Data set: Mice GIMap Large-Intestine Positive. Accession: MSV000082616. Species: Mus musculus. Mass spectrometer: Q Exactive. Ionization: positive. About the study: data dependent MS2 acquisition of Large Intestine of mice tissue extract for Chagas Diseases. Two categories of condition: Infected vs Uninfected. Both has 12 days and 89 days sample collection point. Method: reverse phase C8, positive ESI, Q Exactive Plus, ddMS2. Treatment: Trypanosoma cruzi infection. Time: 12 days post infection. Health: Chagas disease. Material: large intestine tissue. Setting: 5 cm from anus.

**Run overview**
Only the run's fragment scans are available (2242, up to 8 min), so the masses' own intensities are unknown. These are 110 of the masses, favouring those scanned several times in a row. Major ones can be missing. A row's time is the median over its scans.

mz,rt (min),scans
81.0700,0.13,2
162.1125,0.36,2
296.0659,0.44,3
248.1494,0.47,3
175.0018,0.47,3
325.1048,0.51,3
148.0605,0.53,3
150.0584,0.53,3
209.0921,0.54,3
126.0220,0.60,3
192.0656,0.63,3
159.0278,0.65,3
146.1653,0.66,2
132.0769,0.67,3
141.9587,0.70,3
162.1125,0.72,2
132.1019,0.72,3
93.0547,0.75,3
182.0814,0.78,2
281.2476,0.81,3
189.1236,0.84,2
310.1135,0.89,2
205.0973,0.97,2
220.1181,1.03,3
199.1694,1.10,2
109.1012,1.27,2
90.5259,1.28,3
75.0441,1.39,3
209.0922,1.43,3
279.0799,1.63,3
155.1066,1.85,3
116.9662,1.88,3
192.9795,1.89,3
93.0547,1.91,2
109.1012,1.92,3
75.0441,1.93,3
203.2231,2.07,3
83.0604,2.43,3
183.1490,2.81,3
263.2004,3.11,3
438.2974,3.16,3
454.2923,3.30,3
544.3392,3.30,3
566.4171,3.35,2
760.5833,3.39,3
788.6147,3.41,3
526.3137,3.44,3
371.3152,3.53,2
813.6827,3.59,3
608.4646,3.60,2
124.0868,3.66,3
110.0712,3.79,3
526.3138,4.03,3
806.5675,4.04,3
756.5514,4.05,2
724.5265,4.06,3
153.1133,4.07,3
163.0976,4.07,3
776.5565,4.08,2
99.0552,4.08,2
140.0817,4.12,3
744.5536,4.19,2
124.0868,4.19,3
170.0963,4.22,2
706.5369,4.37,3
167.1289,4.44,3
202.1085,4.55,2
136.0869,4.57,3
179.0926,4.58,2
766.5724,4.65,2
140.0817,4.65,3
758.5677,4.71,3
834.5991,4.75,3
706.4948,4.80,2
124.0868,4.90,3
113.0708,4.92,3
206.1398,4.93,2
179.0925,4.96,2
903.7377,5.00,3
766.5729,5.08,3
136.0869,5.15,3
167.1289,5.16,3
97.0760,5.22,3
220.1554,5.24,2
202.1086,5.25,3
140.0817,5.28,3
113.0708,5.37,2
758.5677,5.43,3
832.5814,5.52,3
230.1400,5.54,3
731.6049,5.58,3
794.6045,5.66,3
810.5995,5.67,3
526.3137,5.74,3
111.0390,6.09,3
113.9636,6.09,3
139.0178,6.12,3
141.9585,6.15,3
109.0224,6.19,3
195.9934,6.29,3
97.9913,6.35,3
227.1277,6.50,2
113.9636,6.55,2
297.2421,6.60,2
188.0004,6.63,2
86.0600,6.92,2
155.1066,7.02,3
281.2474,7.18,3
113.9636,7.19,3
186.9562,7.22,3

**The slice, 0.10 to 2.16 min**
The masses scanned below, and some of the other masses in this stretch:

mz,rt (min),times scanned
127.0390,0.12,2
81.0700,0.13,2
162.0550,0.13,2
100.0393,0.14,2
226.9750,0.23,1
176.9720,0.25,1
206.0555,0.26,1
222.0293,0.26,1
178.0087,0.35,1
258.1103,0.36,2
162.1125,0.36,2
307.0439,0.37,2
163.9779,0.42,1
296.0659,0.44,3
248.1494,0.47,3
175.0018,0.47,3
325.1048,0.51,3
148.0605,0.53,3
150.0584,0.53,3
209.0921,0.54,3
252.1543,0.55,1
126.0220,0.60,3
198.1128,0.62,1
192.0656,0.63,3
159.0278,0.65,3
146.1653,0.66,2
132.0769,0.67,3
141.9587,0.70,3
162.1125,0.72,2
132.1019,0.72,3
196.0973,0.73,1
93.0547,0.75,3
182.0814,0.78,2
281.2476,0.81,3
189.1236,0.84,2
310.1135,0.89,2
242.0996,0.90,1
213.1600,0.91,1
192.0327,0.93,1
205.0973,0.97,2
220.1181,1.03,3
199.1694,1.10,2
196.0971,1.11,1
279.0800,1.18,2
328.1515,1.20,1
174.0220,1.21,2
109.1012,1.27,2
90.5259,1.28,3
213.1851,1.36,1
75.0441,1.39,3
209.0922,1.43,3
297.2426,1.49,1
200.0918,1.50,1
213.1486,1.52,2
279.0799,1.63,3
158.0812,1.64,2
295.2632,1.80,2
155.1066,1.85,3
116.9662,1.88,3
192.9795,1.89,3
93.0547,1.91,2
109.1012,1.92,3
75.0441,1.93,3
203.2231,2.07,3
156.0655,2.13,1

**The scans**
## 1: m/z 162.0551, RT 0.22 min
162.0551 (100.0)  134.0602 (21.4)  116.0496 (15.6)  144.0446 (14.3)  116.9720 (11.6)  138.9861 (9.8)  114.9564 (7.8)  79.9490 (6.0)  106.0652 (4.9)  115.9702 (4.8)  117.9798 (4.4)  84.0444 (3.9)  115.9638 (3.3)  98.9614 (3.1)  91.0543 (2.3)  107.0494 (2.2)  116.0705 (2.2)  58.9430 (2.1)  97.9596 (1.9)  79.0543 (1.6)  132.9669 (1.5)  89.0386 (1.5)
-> Ion C9H8NO2+, likely [M+H]+ of C9H7NO2; structure open. A better scan would help confirm this. Estimated probability 0.81.
Peaks: 162.0551 C9H8NO2+ (precursor) | 144.0446 C9H6NO+ | 134.0602 C8H8NO+ | 116.0496 C8H6N+ | 107.0494 C7H7O+ | 106.0652 C7H8N+ | 91.0543 C7H7+ | 89.0386 C7H5+ | 79.0543 C6H7+
Ranked candidates for C9H7NO2 [M+H]+: 0.10 7-Methylisatin, Cc1cccc2c1NC(=O)C2=O | 0.09 Quinoline-4,8-diol, Oc1ccnc2c(O)cccc12 | 0.07 4,6-Dihydroxyquinoline, O=c1cc[nH]c2ccc(O)cc12 | 0.74 not listed

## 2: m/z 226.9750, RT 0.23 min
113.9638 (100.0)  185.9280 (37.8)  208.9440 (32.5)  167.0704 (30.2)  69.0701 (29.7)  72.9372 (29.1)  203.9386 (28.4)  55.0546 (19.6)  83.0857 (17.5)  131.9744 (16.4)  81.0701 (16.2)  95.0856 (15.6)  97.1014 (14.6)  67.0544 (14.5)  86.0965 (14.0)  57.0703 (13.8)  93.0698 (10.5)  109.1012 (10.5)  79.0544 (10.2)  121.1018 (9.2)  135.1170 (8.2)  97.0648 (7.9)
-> Reads as inorganic or metal-containing ion. A better scan would help confirm this. Estimated probability 0.77.

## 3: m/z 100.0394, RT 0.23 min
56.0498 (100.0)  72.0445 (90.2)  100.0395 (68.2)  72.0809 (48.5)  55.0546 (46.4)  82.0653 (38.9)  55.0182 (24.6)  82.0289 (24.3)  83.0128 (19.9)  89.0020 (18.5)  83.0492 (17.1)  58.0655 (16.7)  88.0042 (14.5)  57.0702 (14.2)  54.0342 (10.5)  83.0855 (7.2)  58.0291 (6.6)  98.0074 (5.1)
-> Ion C4H6NO2+, likely [M+H]+ of C4H5NO2; structure open. Estimated probability 0.85.
Peaks: 100.0395 C4H6NO2+ (precursor) | 83.0128 C4H3O2+ | 82.0289 C4H4NO+ | 72.0445 C3H6NO+ | 58.0291 C2H4NO+ | 56.0498 C3H6N+ | 55.0182 C3H3O+ | 54.0342 C3H4N+
Ranked candidates for C4H5NO2 [M+H]+: 0.38 5-iminooxolan-2-one, N=C1CCC(=O)O1 | 0.17 Succinimide, O=C1CCC(=O)N1 | 0.05 tetramic acid, O=C1CC(O)=CN1 | 0.40 not listed

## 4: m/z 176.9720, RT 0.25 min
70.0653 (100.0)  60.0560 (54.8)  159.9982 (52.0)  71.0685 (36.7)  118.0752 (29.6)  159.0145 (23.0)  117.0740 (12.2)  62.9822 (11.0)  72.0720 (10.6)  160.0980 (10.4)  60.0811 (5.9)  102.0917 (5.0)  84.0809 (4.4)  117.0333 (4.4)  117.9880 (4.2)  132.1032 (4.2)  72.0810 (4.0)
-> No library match. No formula scored well.

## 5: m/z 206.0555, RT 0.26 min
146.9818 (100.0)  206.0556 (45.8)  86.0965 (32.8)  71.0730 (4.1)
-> Likely Phosphocholine, C[N+](C)(C)CCOP(=O)([O-])O (C5H14NO4P, [M+Na]+). Estimated probability 0.90. Class: Organic phosphoric acids and derivatives.
Peaks: 206.0556 C5H14NNaO4P+ (precursor) | 146.9818 C2H5NaO4P+ | 86.0965 C5H12N+
Ranked candidates for C5H14NO4P [M+Na]+: 0.90 Phosphocholine, C[N+](C)(C)CCOP(=O)([O-])O | 0.10 not listed

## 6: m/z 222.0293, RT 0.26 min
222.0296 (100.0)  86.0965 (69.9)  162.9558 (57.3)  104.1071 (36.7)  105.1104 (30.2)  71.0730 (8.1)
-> Comes out with scan 5, and the two masses fit one molecule, C5H14NO4P, as [M+Na]+ there and [M+K]+ here. Likely Phosphocholine, C[N+](C)(C)CCOP(=O)([O-])O (C5H14NO4P, [M+K]+). Estimated probability 0.89.
Peaks: 222.0296 C5H14KNO4P+ (precursor) | 162.9558 C2H5KO4P+ | 104.1071 C5H14NO+ choline | 86.0965 C5H12N+
Ranked candidates for C5H14NO4P [M+K]+: 0.89 Phosphocholine, C[N+](C)(C)CCOP(=O)([O-])O | 0.11 not listed

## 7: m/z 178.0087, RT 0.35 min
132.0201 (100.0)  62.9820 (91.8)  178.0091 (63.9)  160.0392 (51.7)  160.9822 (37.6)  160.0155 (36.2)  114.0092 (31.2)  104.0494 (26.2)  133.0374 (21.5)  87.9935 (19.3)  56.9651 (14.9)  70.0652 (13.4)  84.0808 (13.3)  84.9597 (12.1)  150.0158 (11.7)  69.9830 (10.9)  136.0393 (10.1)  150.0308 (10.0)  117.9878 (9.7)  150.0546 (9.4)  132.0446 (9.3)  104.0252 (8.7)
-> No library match. No formula scored well. Neutral losses: NH3 to 160.9822.

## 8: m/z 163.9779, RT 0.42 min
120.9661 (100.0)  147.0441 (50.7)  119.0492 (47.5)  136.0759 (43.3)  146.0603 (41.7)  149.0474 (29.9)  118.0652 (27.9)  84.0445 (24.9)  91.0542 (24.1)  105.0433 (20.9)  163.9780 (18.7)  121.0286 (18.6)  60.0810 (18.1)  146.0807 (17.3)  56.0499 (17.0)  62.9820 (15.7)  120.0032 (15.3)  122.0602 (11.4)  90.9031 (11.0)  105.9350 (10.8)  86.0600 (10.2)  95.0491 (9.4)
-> Tentative composition C2H7KNO3S+. Another ion of the same compound would help confirm this.

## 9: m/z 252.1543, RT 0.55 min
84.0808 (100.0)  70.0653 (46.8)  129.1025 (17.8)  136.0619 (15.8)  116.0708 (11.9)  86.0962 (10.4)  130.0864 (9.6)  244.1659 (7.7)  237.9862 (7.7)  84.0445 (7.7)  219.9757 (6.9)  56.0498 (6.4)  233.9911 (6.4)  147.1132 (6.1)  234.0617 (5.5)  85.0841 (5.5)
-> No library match. No formula scored well. Low-mass fragments fit 147.1132 C6H15N2O2+, 130.0864 C6H12NO2+, 129.1025 C6H13N2O+, 116.0708 C5H10NO2+, 86.0962 C5H12N+, 84.0808 C5H10N+, 70.0653 C4H8N+, 56.0498 C3H6N+. Often a marker: 84.0808 (lysine or pipecolate immonium), 70.0653 (proline immonium); isomers are possible.

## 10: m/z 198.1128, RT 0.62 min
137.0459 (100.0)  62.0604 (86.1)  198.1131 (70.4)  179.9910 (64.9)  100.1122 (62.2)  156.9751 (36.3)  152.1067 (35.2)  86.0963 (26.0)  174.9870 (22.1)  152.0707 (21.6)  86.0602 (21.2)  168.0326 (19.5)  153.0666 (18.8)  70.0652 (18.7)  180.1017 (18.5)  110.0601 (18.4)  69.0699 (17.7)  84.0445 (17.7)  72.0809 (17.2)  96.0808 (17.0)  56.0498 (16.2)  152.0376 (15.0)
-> Tentative composition C10H16NO3+. Estimated probability 0.56.
Peaks: 198.1131 C10H16NO3+ (precursor) | 180.1017 C10H14NO2+ | 152.1067 C9H14NO+ | 152.0707 C8H10NO2+ | 110.0601 C6H8NO+ | 100.1122 C6H14N+ | 96.0808 C6H10N+ | 86.0963 C5H12N+ | 86.0602 C4H8NO+ | 84.0445 C4H6NO+ | 72.0809 C4H10N+ | 70.0652 C4H8N+ | 69.0699 C5H9+ | 62.0604 C2H8NO+ | 56.0498 C3H6N+

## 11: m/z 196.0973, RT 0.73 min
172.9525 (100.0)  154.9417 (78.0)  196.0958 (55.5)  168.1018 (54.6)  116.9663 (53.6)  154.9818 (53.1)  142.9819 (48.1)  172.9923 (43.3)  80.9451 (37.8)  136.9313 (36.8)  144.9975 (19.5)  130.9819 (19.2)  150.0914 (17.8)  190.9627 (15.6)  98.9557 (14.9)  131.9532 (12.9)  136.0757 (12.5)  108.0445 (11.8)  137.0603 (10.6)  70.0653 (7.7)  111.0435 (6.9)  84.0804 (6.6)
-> Tentative composition C10H14NO3+. A better scan would help confirm this. Much of the strong signal is not assigned to this ion.

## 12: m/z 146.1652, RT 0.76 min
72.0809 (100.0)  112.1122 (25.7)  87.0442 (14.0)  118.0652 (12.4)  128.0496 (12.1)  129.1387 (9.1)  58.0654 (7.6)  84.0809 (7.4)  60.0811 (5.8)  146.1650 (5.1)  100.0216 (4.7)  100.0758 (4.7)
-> Tentatively spermidine, NCCCCNCCCN (C7H19N3, [M+H]+). Estimated probability 0.65. Class: Organonitrogen compounds.
Peaks: 146.1650 C7H20N3+ (precursor) | 129.1387 C7H17N2+ | 72.0809 C4H10N+ | 60.0811 C3H10N+ | 58.0654 C3H8N+
Ranked candidates for C7H19N3 [M+H]+: 0.65 spermidine, NCCCCNCCCN | 0.35 not listed

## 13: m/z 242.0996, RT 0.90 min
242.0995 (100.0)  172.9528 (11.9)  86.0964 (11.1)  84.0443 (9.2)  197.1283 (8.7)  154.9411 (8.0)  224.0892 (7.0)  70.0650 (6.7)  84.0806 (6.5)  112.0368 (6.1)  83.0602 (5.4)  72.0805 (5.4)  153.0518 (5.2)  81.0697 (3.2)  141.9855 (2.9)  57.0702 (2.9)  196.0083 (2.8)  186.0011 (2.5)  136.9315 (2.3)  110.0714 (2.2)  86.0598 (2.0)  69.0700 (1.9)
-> Ion C9H17NNaO5+, likely [M+Na]+ of C9H17NO5; structure open. Estimated probability 0.95.
Peaks: 242.0995 C9H17NNaO5+ (precursor) | 224.0892 C9H15NNaO4+ | 153.0518 C6H10NaO3+ | 112.0368 C3H7NNaO2+ | 86.0964 C5H12N+ | 86.0598 C4H8NO+ | 84.0806 C5H10N+ | 84.0443 C4H6NO+ | 81.0697 C6H9+ | 72.0805 C4H10N+ | 70.0650 C4H8N+ | 69.0700 C5H9+ | 57.0702 C4H9+
Ranked candidates for C9H17NO5 [M+Na]+: 0.36 pantothenic acid, CC(C)(CO)C(O)C(=O)NCCC(=O)O | 0.04 CC(C)(CO)C(O)C(=O)OCCC(N)=O | 0.60 not listed

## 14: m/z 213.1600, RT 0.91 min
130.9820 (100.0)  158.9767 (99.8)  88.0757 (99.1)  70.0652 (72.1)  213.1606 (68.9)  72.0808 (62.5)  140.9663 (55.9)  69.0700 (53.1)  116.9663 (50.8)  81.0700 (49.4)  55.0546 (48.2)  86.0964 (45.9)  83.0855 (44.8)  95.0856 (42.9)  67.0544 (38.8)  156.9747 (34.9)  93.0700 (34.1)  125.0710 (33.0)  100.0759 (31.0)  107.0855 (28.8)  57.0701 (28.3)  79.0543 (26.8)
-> Tentative composition C11H21N2O2+. Estimated probability 0.65.
Peaks: 213.1606 C11H21N2O2+ (precursor) | 125.0710 C6H9N2O+ | 107.0855 C8H11+ | 100.0759 C5H10NO+ | 95.0856 C7H11+ | 93.0700 C7H9+ | 88.0757 C4H10NO+ | 86.0964 C5H12N+ | 83.0855 C6H11+ | 81.0700 C6H9+ | 79.0543 C6H7+ | 72.0808 C4H10N+ | 70.0652 C4H8N+ | 69.0700 C5H9+ | 67.0544 C5H7+ | 57.0701 C4H9+ | 55.0546 C4H7+

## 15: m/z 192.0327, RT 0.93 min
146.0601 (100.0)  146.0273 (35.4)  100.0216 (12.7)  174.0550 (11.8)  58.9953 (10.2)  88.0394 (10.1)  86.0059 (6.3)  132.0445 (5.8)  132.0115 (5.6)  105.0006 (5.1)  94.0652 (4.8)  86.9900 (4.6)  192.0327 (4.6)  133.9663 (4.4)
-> Ion C6H10NO4S+, likely [M+H]+ of C6H9NO4S; structure open. Much of the strong signal is not assigned to this ion.

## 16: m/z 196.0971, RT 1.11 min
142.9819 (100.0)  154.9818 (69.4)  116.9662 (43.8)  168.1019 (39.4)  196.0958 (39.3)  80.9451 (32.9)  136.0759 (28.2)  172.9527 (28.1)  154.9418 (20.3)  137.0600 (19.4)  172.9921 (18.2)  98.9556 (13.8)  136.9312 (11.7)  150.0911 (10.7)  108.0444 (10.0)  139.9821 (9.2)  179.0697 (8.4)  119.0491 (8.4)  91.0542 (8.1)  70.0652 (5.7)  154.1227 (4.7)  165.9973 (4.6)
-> Ion formula C10H14NO3+; adduct and structure open. Much of the strong signal is not assigned to this ion.

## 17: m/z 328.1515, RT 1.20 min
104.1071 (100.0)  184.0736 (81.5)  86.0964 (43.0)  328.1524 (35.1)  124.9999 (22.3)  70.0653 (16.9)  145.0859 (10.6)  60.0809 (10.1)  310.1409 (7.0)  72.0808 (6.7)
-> A weak lead: LPC 4:0, C12H26NO7P, [M+H]+. Estimated probability 0.62.
Peaks: 328.1524 C12H27NO7P+ (precursor) | 310.1409 C12H25NO6P+ | 184.0736 C5H15NO4P+ | 145.0859 C7H13O3+ | 124.9999 C2H6O4P+ | 104.1071 C5H14NO+ | 86.0964 C5H12N+ | 72.0808 C4H10N+ | 70.0653 C4H8N+ | 60.0809 C3H10N+

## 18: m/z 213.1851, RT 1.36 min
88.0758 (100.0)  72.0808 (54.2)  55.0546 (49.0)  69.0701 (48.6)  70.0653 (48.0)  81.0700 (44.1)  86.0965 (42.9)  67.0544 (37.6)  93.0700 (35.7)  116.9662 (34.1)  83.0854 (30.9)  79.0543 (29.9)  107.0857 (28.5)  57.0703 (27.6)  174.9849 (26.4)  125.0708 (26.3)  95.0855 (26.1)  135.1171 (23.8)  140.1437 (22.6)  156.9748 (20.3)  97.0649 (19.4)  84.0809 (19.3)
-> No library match. No formula scored well. Low-mass fragments fit 140.1437 C9H18N+, 97.0649 C6H9O+, 95.0855 C7H11+, 83.0854 C6H11+, 81.0700 C6H9+, 69.0701 C5H9+, 67.0544 C5H7+, 57.0703 C4H9+, 55.0546 C4H7+.

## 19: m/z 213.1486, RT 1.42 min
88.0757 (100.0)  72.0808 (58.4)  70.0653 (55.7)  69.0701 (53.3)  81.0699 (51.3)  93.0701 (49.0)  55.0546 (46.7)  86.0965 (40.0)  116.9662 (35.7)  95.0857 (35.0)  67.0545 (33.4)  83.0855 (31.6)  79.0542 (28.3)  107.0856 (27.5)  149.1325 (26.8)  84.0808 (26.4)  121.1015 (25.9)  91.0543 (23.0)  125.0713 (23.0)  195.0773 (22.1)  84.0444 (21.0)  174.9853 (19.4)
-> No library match. No formula scored well. Neutral losses: CH2O2 + H2O to 149.1325. Low-mass fragments fit 149.1325 C11H17+, 121.1015 C9H13+, 107.0856 C8H11+, 95.0857 C7H11+, 93.0701 C7H9+, 83.0855 C6H11+, 81.0699 C6H9+, 79.0542 C6H7+, 69.0701 C5H9+, 67.0545 C5H7+, 55.0546 C4H7+.

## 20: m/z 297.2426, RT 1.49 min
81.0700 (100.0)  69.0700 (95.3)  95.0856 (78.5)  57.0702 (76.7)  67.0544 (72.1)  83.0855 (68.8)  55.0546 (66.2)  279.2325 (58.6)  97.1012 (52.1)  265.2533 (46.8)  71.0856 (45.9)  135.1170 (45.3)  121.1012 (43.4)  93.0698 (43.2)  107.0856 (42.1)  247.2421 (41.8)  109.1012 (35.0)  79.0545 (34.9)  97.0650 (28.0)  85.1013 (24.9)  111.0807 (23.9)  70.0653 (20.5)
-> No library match. No formula scored well. Neutral losses: H2O to 279.2325. Low-mass fragments fit 135.1170 C10H15+, 121.1012 C9H13+, 111.0807 C7H11O+, 109.1012 C8H13+, 107.0856 C8H11+, 97.1012 C7H13+, 97.0650 C6H9O+, 95.0856 C7H11+, 93.0698 C7H9+, 85.1013 C6H13+, 83.0855 C6H11+, 81.0700 C6H9+, 79.0545 C6H7+, 71.0856 C5H11+, 70.0653 C4H8N+, 69.0700 C5H9+, 67.0544 C5H7+, 57.0702 C4H9+, 55.0546 C4H7+. Often a marker: 70.0653 (proline immonium); isomers are possible.

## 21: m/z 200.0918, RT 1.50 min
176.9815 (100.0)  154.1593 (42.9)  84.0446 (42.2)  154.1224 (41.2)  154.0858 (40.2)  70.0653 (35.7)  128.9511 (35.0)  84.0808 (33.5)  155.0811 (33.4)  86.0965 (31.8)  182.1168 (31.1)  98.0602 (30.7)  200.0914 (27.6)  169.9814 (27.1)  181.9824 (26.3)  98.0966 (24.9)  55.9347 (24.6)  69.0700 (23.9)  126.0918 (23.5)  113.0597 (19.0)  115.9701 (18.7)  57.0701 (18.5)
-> Ion formula C9H14NO4+; adduct and structure open. A better scan would help confirm this.

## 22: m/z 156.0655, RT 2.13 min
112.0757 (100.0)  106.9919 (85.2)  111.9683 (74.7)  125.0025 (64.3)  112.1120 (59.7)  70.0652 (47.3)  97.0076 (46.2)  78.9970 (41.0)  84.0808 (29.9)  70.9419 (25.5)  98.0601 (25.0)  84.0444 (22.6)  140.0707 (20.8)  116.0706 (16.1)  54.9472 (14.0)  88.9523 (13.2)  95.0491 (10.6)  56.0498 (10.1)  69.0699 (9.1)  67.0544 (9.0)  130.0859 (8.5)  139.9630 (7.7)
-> Tentative composition C7H10NO3+. Another ion of the same compound would help confirm this. Much of the strong signal is not assigned to this ion.

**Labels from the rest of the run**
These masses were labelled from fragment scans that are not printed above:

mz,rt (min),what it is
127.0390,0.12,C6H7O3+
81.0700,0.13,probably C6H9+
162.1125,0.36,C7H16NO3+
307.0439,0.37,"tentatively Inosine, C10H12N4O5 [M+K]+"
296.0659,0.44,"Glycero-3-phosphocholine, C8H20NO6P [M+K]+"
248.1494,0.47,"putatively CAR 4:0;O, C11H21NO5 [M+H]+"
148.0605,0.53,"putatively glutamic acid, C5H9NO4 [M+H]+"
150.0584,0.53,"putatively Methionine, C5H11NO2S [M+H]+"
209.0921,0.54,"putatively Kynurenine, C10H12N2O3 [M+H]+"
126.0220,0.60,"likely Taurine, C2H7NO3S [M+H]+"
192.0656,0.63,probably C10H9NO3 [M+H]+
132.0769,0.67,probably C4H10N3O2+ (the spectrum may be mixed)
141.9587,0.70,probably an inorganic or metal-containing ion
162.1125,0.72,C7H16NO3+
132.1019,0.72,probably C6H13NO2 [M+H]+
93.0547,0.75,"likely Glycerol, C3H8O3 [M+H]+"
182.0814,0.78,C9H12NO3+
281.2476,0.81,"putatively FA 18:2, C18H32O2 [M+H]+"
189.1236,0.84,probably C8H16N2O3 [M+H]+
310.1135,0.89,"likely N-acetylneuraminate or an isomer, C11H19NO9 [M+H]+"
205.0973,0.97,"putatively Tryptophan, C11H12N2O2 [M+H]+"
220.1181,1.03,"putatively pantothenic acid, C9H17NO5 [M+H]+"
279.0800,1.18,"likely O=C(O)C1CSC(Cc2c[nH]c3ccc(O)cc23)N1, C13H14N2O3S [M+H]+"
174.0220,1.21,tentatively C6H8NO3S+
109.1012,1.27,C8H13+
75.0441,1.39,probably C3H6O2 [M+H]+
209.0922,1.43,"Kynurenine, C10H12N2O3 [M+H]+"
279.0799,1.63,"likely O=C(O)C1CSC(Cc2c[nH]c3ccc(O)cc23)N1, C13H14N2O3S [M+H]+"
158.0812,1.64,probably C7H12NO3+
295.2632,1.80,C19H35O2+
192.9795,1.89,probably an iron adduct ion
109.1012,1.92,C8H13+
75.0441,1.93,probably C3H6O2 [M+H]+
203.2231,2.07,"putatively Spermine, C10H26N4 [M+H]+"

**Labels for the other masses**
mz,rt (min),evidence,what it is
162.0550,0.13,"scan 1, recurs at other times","probably C9H7NO2 [M+H]+ (perhaps background, or a peak's tail)"
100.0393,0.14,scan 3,probably C4H5NO2 [M+H]+
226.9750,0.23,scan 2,probably an inorganic or metal-containing ion
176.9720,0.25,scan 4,not assigned
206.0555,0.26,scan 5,"likely Phosphocholine, C5H14NO4P [M+Na]+"
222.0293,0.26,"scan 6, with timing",probably [M+K]+ of the molecule that gives 206.0555 (likely Phosphocholine)
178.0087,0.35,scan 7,not assigned
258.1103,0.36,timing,probably [M+H]+ of the molecule that gives 296.0659 (Glycero-3-phosphocholine)
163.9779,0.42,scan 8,tentatively C2H7KNO3S+
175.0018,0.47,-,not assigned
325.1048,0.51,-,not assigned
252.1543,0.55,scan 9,not assigned
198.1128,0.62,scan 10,tentatively C10H16NO3+
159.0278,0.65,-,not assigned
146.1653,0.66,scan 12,"tentatively spermidine, C7H19N3 [M+H]+"
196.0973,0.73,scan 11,tentatively C10H14NO3+ (the spectrum may be mixed)
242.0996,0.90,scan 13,probably C9H17NO5 [M+Na]+
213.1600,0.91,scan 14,tentatively C11H21N2O2+
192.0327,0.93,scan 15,probably C6H9NO4S [M+H]+ (the spectrum may be mixed)
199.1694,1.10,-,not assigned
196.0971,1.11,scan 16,probably C10H14NO3+ (the spectrum may be mixed)
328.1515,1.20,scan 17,"tentatively LPC 4:0, C12H26NO7P [M+H]+"
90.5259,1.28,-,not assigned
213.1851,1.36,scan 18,not assigned
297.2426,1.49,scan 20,not assigned
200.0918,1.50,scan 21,probably C9H14NO4+
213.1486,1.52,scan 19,not assigned
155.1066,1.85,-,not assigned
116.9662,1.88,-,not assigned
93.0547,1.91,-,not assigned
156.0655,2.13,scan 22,tentatively C7H10NO3+ (the spectrum may be mixed)

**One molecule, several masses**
- At 0.26 min, 2 masses probably come from one molecule, likely Phosphocholine (C5H14NO4P): 206.0555 [M+Na]+ and 222.0293 [M+K]+.
- At 0.44 min, 2 masses probably come from one molecule, Glycero-3-phosphocholine (C8H20NO6P): 296.0659 [M+K]+ and 258.1103 [M+H]+.